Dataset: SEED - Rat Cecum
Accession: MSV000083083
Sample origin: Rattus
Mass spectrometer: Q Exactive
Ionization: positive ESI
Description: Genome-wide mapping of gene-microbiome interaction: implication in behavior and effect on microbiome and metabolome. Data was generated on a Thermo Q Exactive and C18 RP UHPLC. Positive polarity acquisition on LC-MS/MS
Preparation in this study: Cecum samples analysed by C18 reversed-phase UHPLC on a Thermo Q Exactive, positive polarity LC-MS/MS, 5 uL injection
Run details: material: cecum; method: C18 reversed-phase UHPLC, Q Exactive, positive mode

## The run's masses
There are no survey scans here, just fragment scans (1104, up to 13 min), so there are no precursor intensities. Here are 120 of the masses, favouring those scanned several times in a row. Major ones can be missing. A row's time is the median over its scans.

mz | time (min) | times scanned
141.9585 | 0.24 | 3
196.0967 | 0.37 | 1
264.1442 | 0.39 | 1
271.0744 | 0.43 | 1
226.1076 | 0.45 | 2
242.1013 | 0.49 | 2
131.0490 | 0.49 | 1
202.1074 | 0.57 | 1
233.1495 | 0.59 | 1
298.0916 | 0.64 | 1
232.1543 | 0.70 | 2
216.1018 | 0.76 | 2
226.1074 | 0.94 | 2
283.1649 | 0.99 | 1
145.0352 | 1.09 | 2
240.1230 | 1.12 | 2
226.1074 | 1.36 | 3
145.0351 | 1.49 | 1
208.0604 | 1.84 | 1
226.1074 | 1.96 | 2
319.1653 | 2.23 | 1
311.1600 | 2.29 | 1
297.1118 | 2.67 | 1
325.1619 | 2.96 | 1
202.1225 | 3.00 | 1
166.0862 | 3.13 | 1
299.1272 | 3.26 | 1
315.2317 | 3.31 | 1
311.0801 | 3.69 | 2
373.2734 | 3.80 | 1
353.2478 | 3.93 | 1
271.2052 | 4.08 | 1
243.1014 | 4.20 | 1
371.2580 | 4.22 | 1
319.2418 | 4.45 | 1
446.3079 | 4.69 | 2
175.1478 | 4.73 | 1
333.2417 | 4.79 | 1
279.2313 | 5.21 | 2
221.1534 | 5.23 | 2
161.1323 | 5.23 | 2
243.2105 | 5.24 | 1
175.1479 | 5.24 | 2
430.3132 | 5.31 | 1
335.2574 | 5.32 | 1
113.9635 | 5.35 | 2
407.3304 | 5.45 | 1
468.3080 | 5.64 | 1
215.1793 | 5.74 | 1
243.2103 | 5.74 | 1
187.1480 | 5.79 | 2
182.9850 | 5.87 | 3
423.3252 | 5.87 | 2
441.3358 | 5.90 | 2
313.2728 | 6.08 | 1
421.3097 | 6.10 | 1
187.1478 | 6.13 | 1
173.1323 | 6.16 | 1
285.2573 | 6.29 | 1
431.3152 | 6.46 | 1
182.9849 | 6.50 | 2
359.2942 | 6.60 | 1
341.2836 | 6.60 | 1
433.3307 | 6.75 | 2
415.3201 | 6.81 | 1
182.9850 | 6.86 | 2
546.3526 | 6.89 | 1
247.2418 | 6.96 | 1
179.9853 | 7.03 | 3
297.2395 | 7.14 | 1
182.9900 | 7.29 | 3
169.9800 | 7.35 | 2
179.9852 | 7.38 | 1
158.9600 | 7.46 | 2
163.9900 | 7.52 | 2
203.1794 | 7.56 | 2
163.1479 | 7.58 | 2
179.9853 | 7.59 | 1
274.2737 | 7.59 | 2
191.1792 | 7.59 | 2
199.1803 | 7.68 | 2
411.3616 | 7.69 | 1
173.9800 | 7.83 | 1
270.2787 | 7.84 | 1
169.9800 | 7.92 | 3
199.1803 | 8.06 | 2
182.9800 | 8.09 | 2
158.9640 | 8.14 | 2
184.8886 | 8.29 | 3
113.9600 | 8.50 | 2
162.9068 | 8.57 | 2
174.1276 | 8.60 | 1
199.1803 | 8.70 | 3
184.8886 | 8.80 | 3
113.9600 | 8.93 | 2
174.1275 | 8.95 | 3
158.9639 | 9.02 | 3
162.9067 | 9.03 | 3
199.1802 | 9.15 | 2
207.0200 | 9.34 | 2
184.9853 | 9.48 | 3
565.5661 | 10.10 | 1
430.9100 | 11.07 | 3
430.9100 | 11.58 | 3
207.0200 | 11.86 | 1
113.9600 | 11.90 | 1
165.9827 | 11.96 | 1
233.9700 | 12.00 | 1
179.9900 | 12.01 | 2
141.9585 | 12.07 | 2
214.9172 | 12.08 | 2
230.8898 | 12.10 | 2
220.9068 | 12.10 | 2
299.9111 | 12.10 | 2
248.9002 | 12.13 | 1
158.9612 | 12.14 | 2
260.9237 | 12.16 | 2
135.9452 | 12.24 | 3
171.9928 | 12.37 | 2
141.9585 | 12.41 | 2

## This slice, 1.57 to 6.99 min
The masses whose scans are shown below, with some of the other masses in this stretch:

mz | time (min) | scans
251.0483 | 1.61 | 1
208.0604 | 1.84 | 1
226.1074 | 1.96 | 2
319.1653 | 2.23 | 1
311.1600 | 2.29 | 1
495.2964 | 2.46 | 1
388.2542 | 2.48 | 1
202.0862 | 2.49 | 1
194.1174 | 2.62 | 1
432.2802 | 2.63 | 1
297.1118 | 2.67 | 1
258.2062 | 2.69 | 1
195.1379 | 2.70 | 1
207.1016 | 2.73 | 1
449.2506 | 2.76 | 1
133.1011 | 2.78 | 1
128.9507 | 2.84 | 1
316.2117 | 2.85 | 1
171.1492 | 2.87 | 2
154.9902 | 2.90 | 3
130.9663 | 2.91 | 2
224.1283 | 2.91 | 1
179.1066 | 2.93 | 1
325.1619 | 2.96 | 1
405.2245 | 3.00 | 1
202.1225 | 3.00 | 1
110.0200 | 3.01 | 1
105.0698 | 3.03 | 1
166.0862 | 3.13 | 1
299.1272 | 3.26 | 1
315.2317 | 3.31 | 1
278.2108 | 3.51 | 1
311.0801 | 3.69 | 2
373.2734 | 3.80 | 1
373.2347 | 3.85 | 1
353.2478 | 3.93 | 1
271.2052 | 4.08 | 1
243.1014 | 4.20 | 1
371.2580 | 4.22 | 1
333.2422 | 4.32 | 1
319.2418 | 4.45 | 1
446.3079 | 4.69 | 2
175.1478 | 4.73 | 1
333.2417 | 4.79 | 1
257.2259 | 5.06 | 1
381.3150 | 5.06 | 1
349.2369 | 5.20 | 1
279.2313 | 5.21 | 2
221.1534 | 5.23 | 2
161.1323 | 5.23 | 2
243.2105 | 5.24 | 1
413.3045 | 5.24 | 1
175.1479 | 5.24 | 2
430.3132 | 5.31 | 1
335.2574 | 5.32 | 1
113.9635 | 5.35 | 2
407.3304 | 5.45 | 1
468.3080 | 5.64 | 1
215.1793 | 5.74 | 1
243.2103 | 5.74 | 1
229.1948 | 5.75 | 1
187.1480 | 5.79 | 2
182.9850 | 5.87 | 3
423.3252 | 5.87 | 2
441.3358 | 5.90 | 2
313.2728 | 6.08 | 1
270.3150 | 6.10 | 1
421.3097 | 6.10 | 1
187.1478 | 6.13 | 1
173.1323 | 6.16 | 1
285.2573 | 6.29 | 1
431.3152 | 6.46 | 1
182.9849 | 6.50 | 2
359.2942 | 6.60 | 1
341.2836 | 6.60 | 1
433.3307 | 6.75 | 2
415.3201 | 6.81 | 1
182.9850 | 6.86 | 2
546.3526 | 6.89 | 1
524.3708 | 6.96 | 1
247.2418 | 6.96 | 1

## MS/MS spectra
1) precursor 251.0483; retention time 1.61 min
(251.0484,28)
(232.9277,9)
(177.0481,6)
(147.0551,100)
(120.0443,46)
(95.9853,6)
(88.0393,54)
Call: Ion C11H11N2O3S+, likely [M+H]+ of C11H10N2O3S; structure open. Estimated probability 0.95.
Candidates for C11H10N2O3S [M+H]+, with the chance of each:
  O=C(O)C1CSC2(N1)C(=O)Nc1ccccc12 26%
  O=C(O)C1CSC2Nc3ccccc3C(=O)N21 (in silico) 9%
  none of these 65%
Fragment ions:
  251.0484: C11H11N2O3S+ (precursor)
  177.0481: C9H9N2S+
  147.0551: C8H7N2O+
  120.0443: C7H6NO+
  88.0393: C3H6NO2+

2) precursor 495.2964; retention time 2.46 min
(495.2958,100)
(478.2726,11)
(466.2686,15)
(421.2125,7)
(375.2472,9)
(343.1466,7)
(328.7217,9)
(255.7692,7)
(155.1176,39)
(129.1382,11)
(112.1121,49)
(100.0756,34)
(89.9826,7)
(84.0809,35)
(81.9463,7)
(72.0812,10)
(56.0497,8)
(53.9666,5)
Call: Ion C28H39N4O4+, likely [M+H]+ of C28H38N4O4; structure open. Estimated probability 0.88.
Candidates for C28H38N4O4 [M+H]+, with the chance of each:
  O=C1CC2NCCCNCCCCN(CCCN1)C(=O)CCc1ccc(O)c(c1)Oc1ccc2cc1 (in silico) 13%
  O=C1CC(c2ccc(O)cc2)NCCCNCCCCN(C(=O)C=Cc2ccc(O)cc2)CCCN1 3%
  none of these 84%
Fragment ions:
  495.2958: C28H39N4O4+ (precursor)
  466.2686: C27H36N3O4+
  421.2125: C25H29N2O4+
  155.1176: C8H15N2O+
  129.1382: C7H17N2+
  112.1121: C7H14N+
  100.0756: C5H10NO+
  89.9826: CNO4+
  84.0809: C5H10N+
  72.0812: C4H10N+
  56.0497: C3H6N+

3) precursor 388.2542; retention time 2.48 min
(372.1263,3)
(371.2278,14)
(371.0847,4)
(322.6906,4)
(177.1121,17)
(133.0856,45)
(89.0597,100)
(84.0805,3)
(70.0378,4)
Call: Likely Octaethylene glycol, OCCOCCOCCOCCOCCOCCOCCOCCO (C16H34O9, [M+NH4]+). Estimated probability 0.79. Likely class: Organooxygen compounds.
Candidates for C16H34O9 [M+NH4]+, with the chance of each:
  Octaethylene glycol, OCCOCCOCCOCCOCCOCCOCCOCCO 79%
  none of these 21%
Fragment ions:
  371.2278: C16H35O9+
  177.1121: C8H17O4+ (*CCOCCOCCOCCO)
  133.0856: C6H13O3+ (*CCOCCOCCO)
  89.0597: C4H9O2+ (*CCOCCO)

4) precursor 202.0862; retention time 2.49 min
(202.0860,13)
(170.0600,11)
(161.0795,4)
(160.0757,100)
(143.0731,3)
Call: Composition C12H12NO2+; not identified further. Estimated probability 1.00.
Fragment ions:
  202.0860: C12H12NO2+ (precursor)
  170.0600: C11H8NO+
  160.0757: C10H10NO+

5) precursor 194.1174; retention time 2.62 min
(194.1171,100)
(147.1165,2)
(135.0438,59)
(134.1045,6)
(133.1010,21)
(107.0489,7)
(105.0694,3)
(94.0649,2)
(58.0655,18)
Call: Tentatively (4-carboxyphenyl)methyl-trimethylazanium, C[N+](C)(C)Cc1ccc(C(=O)O)cc1 (C11H16NO2, [M]+). Estimated probability 0.55.
Candidates for C11H16NO2 [M]+, with the chance of each:
  (4-carboxyphenyl)methyl-trimethylazanium, C[N+](C)(C)Cc1ccc(C(=O)O)cc1 55%
  (3-carboxyphenyl)methyl-trimethylazanium, C[N+](C)(C)Cc1cccc(C(=O)O)c1 6%
  none of these 39%
Fragment ions:
  194.1171: C11H16NO2+ (precursor)
  135.0438: C8H7O2+
  133.1010: C10H13+
  107.0489: C7H7O+
  105.0694: C8H9+
  58.0655: C3H8N+

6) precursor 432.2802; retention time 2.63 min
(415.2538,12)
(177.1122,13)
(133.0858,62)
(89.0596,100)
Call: Likely Nonaethylene glycol, OCCOCCOCCOCCOCCOCCOCCOCCOCCO (C18H38O10, [M+NH4]+). Estimated probability 0.88. Likely class: Organooxygen compounds.
Candidates for C18H38O10 [M+NH4]+, with the chance of each:
  Nonaethylene glycol, OCCOCCOCCOCCOCCOCCOCCOCCOCCO 88%
  none of these 12%
Fragment ions:
  415.2538: C18H39O10+
  177.1122: C8H17O4+ (*CCOCCOCCOCCO)
  133.0858: C6H13O3+ (*CCOCCOCCO)
  89.0596: C4H9O2+ (*CCOCCO)

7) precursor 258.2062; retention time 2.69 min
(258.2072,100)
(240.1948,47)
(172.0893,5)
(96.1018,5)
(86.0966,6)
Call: Ion C14H28NO3+, likely [M+H]+ of C14H27NO3; structure open. Estimated probability 0.78.
Candidates for C14H27NO3 [M+H]+, with the chance of each:
  10-morpholin-4-yldecanoic acid, O=C(O)CCCCCCCCCN1CCOCC1 (in silico) 6%
  2-(4-hydroxy-1-propylazepan-4-yl)-3-methylbutanoic acid, CCCN1CCCC(O)(C(C(=O)O)C(C)C)CC1 5%
  carboxymethyl-diethyl-(2-hydroxyoct-7-enyl)azanium, C=CCCCCC(O)C[N+](CC)(CC)CC(=O)[O-] 4%
  none of these 85%
Fragment ions:
  258.2072: C14H28NO3+ (precursor)
  240.1948: C14H26NO2+
  86.0966: C5H12N+

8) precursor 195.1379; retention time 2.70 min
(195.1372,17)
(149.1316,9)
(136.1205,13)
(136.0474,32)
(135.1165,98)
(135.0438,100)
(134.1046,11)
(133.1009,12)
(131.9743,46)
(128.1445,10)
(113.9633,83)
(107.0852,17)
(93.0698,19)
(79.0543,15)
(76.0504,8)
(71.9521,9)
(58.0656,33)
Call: Ion C12H19O2+, likely [M+H]+ of C12H18O2; structure open.

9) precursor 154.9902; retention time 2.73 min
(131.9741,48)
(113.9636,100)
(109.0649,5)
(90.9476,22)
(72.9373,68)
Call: Likely inorganic or metal-containing ion. Estimated probability 0.80.

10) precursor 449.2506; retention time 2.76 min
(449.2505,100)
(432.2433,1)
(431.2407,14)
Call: Ion C23H38NaO7+, likely [M+Na]+ of C23H38O7; structure open. Estimated probability 0.70.
Fragment ions:
  449.2505: C23H38NaO7+ (precursor)
  431.2407: C23H36NaO6+

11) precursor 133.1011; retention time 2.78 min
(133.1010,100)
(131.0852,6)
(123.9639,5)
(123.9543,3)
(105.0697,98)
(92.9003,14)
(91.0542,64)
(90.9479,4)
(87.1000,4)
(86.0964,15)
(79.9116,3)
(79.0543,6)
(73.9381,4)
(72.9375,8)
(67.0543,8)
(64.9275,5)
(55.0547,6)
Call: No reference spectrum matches. No formula scored well. Neutral losses: C2H4 to 105.0697, C3H6 to 91.0542. By mass alone: 131.0852 C10H11+, 105.0697 C8H9+, 91.0542 C7H7+, 79.0543 C6H7+, 67.0543 C5H7+, 55.0547 C4H7+. Possible markers: 91.0542 (benzyl or tropylium).

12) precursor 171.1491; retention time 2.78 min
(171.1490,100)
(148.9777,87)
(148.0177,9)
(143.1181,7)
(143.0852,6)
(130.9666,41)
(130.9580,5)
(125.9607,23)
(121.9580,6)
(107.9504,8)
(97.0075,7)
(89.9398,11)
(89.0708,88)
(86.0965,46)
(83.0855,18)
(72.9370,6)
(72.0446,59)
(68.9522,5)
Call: Tentatively 3-Cyclohexyl-1,1-dimethylurea, CN(C)C(=O)NC1CCCCC1 (C9H18N2O, [M+H]+). Estimated probability 0.58.
Candidates for C9H18N2O [M+H]+, with the chance of each:
  3-Cyclohexyl-1,1-dimethylurea, CN(C)C(=O)NC1CCCCC1 58%
  none of these 42%
Fragment ions:
  171.1490: C9H19N2O+ (precursor)
  143.1181: C7H15N2O+
  89.0708: C3H9N2O+
  86.0965: C5H12N+
  83.0855: C6H11+
  72.0446: C3H6NO+

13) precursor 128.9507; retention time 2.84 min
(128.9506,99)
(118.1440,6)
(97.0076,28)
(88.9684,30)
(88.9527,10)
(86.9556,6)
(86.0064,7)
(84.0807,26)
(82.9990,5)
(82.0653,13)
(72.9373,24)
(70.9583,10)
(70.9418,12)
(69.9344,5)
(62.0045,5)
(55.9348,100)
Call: Likely inorganic or metal-containing ion. Estimated probability 0.80.

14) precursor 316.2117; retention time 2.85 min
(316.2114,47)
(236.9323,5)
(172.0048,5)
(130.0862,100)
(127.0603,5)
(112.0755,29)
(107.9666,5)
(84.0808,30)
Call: Ion C16H30NO5+, likely [M+H]+ of C16H29NO5; structure open. Estimated probability 0.72.
Fragment ions:
  316.2114: C16H30NO5+ (precursor)
  130.0862: C6H12NO2+
  112.0755: C6H10NO+
  84.0808: C5H10N+

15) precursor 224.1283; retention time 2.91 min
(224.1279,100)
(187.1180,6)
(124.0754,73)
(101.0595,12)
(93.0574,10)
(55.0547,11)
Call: Tentative composition C12H18NO3+. Estimated probability 0.59.
Fragment ions:
  224.1279: C12H18NO3+ (precursor)
  124.0754: C7H10NO+
  101.0595: C5H9O2+
  93.0574: C6H7N+•
  55.0547: C4H7+

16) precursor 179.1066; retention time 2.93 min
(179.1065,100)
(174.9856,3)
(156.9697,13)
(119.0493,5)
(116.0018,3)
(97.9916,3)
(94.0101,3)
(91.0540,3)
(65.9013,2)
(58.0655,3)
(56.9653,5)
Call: Tentative composition C11H15O2+.

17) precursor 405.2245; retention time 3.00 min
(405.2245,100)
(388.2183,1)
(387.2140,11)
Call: Ion C21H34NaO6+, likely [M+Na]+ of C21H34O6; structure open. Estimated probability 0.98.
Candidates for C21H34O6 [M+Na]+, with the chance of each:
  Sarcostin, CC(O)C1(O)CCC2(O)C3(O)CC=C4CC(O)CCC4(C)C3CC(O)C12C 16%
  CC(O)C1(O)CCC2(O)C3CC=C4CC(O)CCC4(C)C3C(O)C2(O)C1C 3%
  none of these 81%
Fragment ions:
  405.2245: C21H34NaO6+ (precursor)
  387.2140: C21H32NaO5+

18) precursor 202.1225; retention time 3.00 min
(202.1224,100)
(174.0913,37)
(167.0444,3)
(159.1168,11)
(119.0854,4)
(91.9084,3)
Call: Ion C13H16NO+, likely [M+H]+ of C13H15NO; structure open. Estimated probability 0.88.
Fragment ions:
  202.1224: C13H16NO+ (precursor)
  174.0913: C11H12NO+
  159.1168: C12H15+
  119.0854: C9H11+

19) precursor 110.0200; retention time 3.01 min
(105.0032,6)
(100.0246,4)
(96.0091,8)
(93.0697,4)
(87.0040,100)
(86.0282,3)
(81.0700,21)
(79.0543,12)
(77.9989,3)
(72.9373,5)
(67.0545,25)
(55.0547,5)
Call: Likely inorganic or metal-containing ion. A better scan would help confirm this. Estimated probability 0.90.

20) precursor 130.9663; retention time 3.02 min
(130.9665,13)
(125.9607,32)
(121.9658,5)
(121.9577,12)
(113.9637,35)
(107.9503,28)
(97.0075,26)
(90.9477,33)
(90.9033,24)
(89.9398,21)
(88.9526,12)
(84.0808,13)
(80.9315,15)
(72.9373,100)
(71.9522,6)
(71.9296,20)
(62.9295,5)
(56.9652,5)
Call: Likely inorganic or metal-containing ion. Estimated probability 0.80.

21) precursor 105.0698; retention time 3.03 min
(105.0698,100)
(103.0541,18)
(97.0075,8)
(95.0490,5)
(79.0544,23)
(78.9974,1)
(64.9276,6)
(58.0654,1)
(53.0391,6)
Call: Composition C8H9+; not identified further.

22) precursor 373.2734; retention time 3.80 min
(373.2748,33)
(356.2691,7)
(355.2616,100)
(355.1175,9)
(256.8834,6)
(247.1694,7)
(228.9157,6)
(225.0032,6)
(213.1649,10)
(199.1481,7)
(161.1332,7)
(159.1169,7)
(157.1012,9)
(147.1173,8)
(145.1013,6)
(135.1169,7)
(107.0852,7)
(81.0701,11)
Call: Composition C24H37O3+; not identified further. Estimated probability 0.99.
Fragment ions:
  373.2748: C24H37O3+ (precursor)
  355.2616: C24H35O2+
  247.1694: C16H23O2+
  199.1481: C15H19+
  161.1332: C12H17+
  159.1169: C12H15+
  157.1012: C12H13+
  147.1173: C11H15+
  145.1013: C11H13+
  135.1169: C10H15+
  107.0852: C8H11+
  81.0701: C6H9+

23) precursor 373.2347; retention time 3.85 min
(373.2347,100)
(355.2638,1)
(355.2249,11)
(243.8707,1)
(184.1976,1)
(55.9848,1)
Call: Composition C21H34NaO4+; not identified further. Estimated probability 0.97.
Candidates for C21H34O4 [M+Na]+, with the chance of each:
  CCCCCC(C)(O)C=CC1CCC(=O)C1CC=CCCCC(=O)O 22%
  CCCCCC(C)(O)C=CC1C(O)=CC(O)C1CC=CCCCC=O 6%
  none of these 72%
Fragment ions:
  373.2347: C21H34NaO4+ (precursor)
  355.2249: C21H32NaO3+

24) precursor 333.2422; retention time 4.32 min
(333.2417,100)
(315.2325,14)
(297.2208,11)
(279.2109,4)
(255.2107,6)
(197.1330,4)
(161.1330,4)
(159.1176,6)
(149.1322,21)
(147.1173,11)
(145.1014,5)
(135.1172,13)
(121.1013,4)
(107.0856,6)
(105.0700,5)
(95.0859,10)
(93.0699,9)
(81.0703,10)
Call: Level 3: related to the [M+H-H2O]+ ion of ChenoDeoxyCholic acid, CC(CCC(=O)O)C1CCC2C3C(O)CC4CC(O)CCC4(C)C3CCC12C, with -C3H6 (-42.0470 Da). 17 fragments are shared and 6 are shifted. That gives C21H33O3+. The formula is firmer than the structure.
Fragment ions:
  333.2417: C21H33O3+ (precursor)
  315.2325: C21H31O2+
  297.2208: C21H29O+
  279.2109: C21H27+
  161.1330: C12H17+
  159.1176: C12H15+
  149.1322: C11H17+
  147.1173: C11H15+
  145.1014: C11H13+
  135.1172: C10H15+
  121.1013: C9H13+
  107.0856: C8H11+
  105.0700: C8H9+
  95.0859: C7H11+
  93.0699: C7H9+
  81.0703: C6H9+

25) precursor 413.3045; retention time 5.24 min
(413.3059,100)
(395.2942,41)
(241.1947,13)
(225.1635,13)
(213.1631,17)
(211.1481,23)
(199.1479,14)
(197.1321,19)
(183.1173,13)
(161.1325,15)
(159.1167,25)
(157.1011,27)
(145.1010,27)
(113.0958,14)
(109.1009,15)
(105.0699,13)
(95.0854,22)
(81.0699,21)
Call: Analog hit: 9-acetyl-17-hydroxy-10,14-dimethyl-20-oxahexacyclo[11.9.0.0<2,10>.0<4,9>.0<14, 19>.0<19,21>]docosane | CC(=O)C12CCCCC1CC1C3CC4OC45CC(O)CCC5(C)C3CCC12C | [M+H-H2O]+ | delta +44.0262 | +C2H4O. (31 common, 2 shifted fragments) That gives C27H41O3+. Treat the relationship as a lead only.
Fragment ions:
  413.3059: C27H41O3+ (precursor)
  395.2942: C27H39O2+
  225.1635: C17H21+
  213.1631: C16H21+
  211.1481: C16H19+
  199.1479: C15H19+
  197.1321: C15H17+
  183.1173: C14H15+
  161.1325: C12H17+
  159.1167: C12H15+
  157.1011: C12H13+
  145.1010: C11H13+
  109.1009: C8H13+
  105.0699: C8H9+
  95.0854: C7H11+
  81.0699: C6H9+

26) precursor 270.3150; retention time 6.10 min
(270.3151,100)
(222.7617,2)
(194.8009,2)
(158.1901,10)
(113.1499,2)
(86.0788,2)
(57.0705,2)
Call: Composition C18H40N+; not identified further. Estimated probability 0.98. Likely class: Organonitrogen compounds.
Fragment ions:
  270.3151: C18H40N+ (precursor)
  158.1901: C10H24N+
  57.0705: C4H9+

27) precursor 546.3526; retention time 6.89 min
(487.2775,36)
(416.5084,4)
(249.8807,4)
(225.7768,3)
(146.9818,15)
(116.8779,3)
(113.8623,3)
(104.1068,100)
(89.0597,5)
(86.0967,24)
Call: Tentatively the lipid LPC 18:0 (C26H54NO7P, [M+Na]+). Estimated probability 0.61.
Fragment ions:
  487.2775: C23H45NaO7P+
  146.9818: C2H5NaO4P+
  104.1068: C5H14NO+
  86.0967: C5H12N+

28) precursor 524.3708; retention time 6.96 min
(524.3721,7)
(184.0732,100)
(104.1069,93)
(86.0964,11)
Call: Elutes with scan 27, and the two masses fit one molecule, C26H54NO7P, as [M+Na]+ there and [M+H]+ here. The ion is then C26H55NO7P+.
Fragment ions:
  524.3721: C26H55NO7P+ (precursor)
  184.0732: C5H15NO4P+
  104.1069: C5H14NO+
  86.0964: C5H12N+

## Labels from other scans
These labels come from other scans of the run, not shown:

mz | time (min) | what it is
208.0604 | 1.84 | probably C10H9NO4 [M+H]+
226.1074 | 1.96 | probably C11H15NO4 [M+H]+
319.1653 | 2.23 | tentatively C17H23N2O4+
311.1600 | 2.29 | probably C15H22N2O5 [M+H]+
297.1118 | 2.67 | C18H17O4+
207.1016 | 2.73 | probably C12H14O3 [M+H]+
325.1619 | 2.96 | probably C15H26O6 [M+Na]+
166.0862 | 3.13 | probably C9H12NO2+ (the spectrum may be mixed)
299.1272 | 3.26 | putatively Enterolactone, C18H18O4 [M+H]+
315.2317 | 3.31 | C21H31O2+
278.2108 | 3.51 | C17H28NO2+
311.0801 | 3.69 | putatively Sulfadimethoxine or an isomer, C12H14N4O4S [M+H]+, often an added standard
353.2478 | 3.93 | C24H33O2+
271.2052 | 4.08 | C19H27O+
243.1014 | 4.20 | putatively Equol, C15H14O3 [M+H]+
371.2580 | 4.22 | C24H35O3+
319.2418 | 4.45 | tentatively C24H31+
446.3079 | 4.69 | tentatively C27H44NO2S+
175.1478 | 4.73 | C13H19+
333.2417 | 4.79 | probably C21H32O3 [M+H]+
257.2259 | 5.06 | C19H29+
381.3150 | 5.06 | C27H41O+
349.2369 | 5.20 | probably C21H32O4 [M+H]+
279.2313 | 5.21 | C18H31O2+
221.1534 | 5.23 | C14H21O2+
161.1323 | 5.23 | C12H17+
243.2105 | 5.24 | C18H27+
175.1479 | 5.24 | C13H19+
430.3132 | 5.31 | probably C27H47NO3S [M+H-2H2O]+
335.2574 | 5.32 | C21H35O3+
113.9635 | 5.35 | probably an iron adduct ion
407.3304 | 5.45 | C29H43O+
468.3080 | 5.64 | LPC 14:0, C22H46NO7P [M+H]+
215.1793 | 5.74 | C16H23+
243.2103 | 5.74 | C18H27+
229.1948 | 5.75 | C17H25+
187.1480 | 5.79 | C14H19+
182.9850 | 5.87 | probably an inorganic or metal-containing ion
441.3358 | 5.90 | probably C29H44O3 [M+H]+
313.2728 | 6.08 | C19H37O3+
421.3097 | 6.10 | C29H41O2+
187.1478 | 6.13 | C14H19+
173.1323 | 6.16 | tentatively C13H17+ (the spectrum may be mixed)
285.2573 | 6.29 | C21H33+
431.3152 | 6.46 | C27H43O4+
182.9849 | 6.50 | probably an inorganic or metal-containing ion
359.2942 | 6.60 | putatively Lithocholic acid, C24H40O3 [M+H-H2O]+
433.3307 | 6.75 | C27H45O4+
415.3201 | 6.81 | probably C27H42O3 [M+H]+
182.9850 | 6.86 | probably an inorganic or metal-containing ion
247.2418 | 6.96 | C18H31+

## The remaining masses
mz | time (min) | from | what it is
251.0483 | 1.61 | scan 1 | probably C11H10N2O3S [M+H]+
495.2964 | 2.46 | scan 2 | probably C28H38N4O4 [M+H]+
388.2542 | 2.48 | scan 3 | likely Octaethylene glycol, C16H34O9 [M+NH4]+, usually a lab contaminant
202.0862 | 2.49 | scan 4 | C12H12NO2+
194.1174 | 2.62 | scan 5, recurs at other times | tentatively (4-carboxyphenyl)methyl-trimethylazanium, C11H16NO2 [M]+, usually a lab contaminant (perhaps background, or a peak's tail)
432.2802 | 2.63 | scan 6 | likely Nonaethylene glycol, C18H38O10 [M+NH4]+, usually a lab contaminant
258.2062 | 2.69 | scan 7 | probably C14H27NO3 [M+H]+
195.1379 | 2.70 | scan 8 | probably C12H18O2 [M+H]+
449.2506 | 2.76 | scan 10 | probably C23H38O7 [M+Na]+
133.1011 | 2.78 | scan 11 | unlabelled
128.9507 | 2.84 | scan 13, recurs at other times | probably an inorganic or metal-containing ion (perhaps background, or a peak's tail)
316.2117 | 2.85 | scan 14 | probably C16H29NO5 [M+H]+
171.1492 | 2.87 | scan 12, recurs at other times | tentatively 3-Cyclohexyl-1,1-dimethylurea, C9H18N2O [M+H]+ (perhaps background, or a peak's tail)
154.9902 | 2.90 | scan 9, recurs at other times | probably an inorganic or metal-containing ion (perhaps background, or a peak's tail)
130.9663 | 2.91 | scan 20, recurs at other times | probably an inorganic or metal-containing ion (perhaps background, or a peak's tail)
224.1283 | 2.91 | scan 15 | tentatively C12H18NO3+
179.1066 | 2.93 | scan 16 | tentatively C11H15O2+
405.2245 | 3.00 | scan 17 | probably C21H34O6 [M+Na]+
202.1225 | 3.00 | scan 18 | probably C13H15NO [M+H]+
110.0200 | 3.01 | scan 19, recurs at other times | probably an inorganic or metal-containing ion (perhaps background, or a peak's tail)
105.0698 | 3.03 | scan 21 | probably C8H9+
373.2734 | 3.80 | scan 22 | C24H37O3+
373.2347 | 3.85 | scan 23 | C21H34NaO4+
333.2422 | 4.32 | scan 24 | C21H33O3+
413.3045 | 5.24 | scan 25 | C27H41O3+
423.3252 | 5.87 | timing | probably [M+H-H2O]+ of the molecule that gives 441.3358 (C29H44O3)
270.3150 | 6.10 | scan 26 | C18H40N+
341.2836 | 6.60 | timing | probably [M+H-2H2O]+ of the molecule that gives 359.2942 (putatively Lithocholic acid)
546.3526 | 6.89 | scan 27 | tentatively LPC 18:0, C26H54NO7P [M+Na]+
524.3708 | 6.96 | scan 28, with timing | probably [M+H]+ of the molecule that gives 546.3526 (tentatively LPC 18:0)

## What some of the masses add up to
- At 5.90 min, 2 masses probably come from one molecule, C29H44O3: 441.3358 [M+H]+ and 423.3252 [M+H-H2O]+.
- At 6.60 min, 2 masses probably come from one molecule, putatively Lithocholic acid (C24H40O3): 359.2942 [M+H-H2O]+ and 341.2836 [M+H-2H2O]+.
- At 6.89 min, 2 masses probably come from one molecule, tentatively LPC 18:0 (C26H54NO7P): 546.3526 [M+Na]+ and 524.3708 [M+H]+.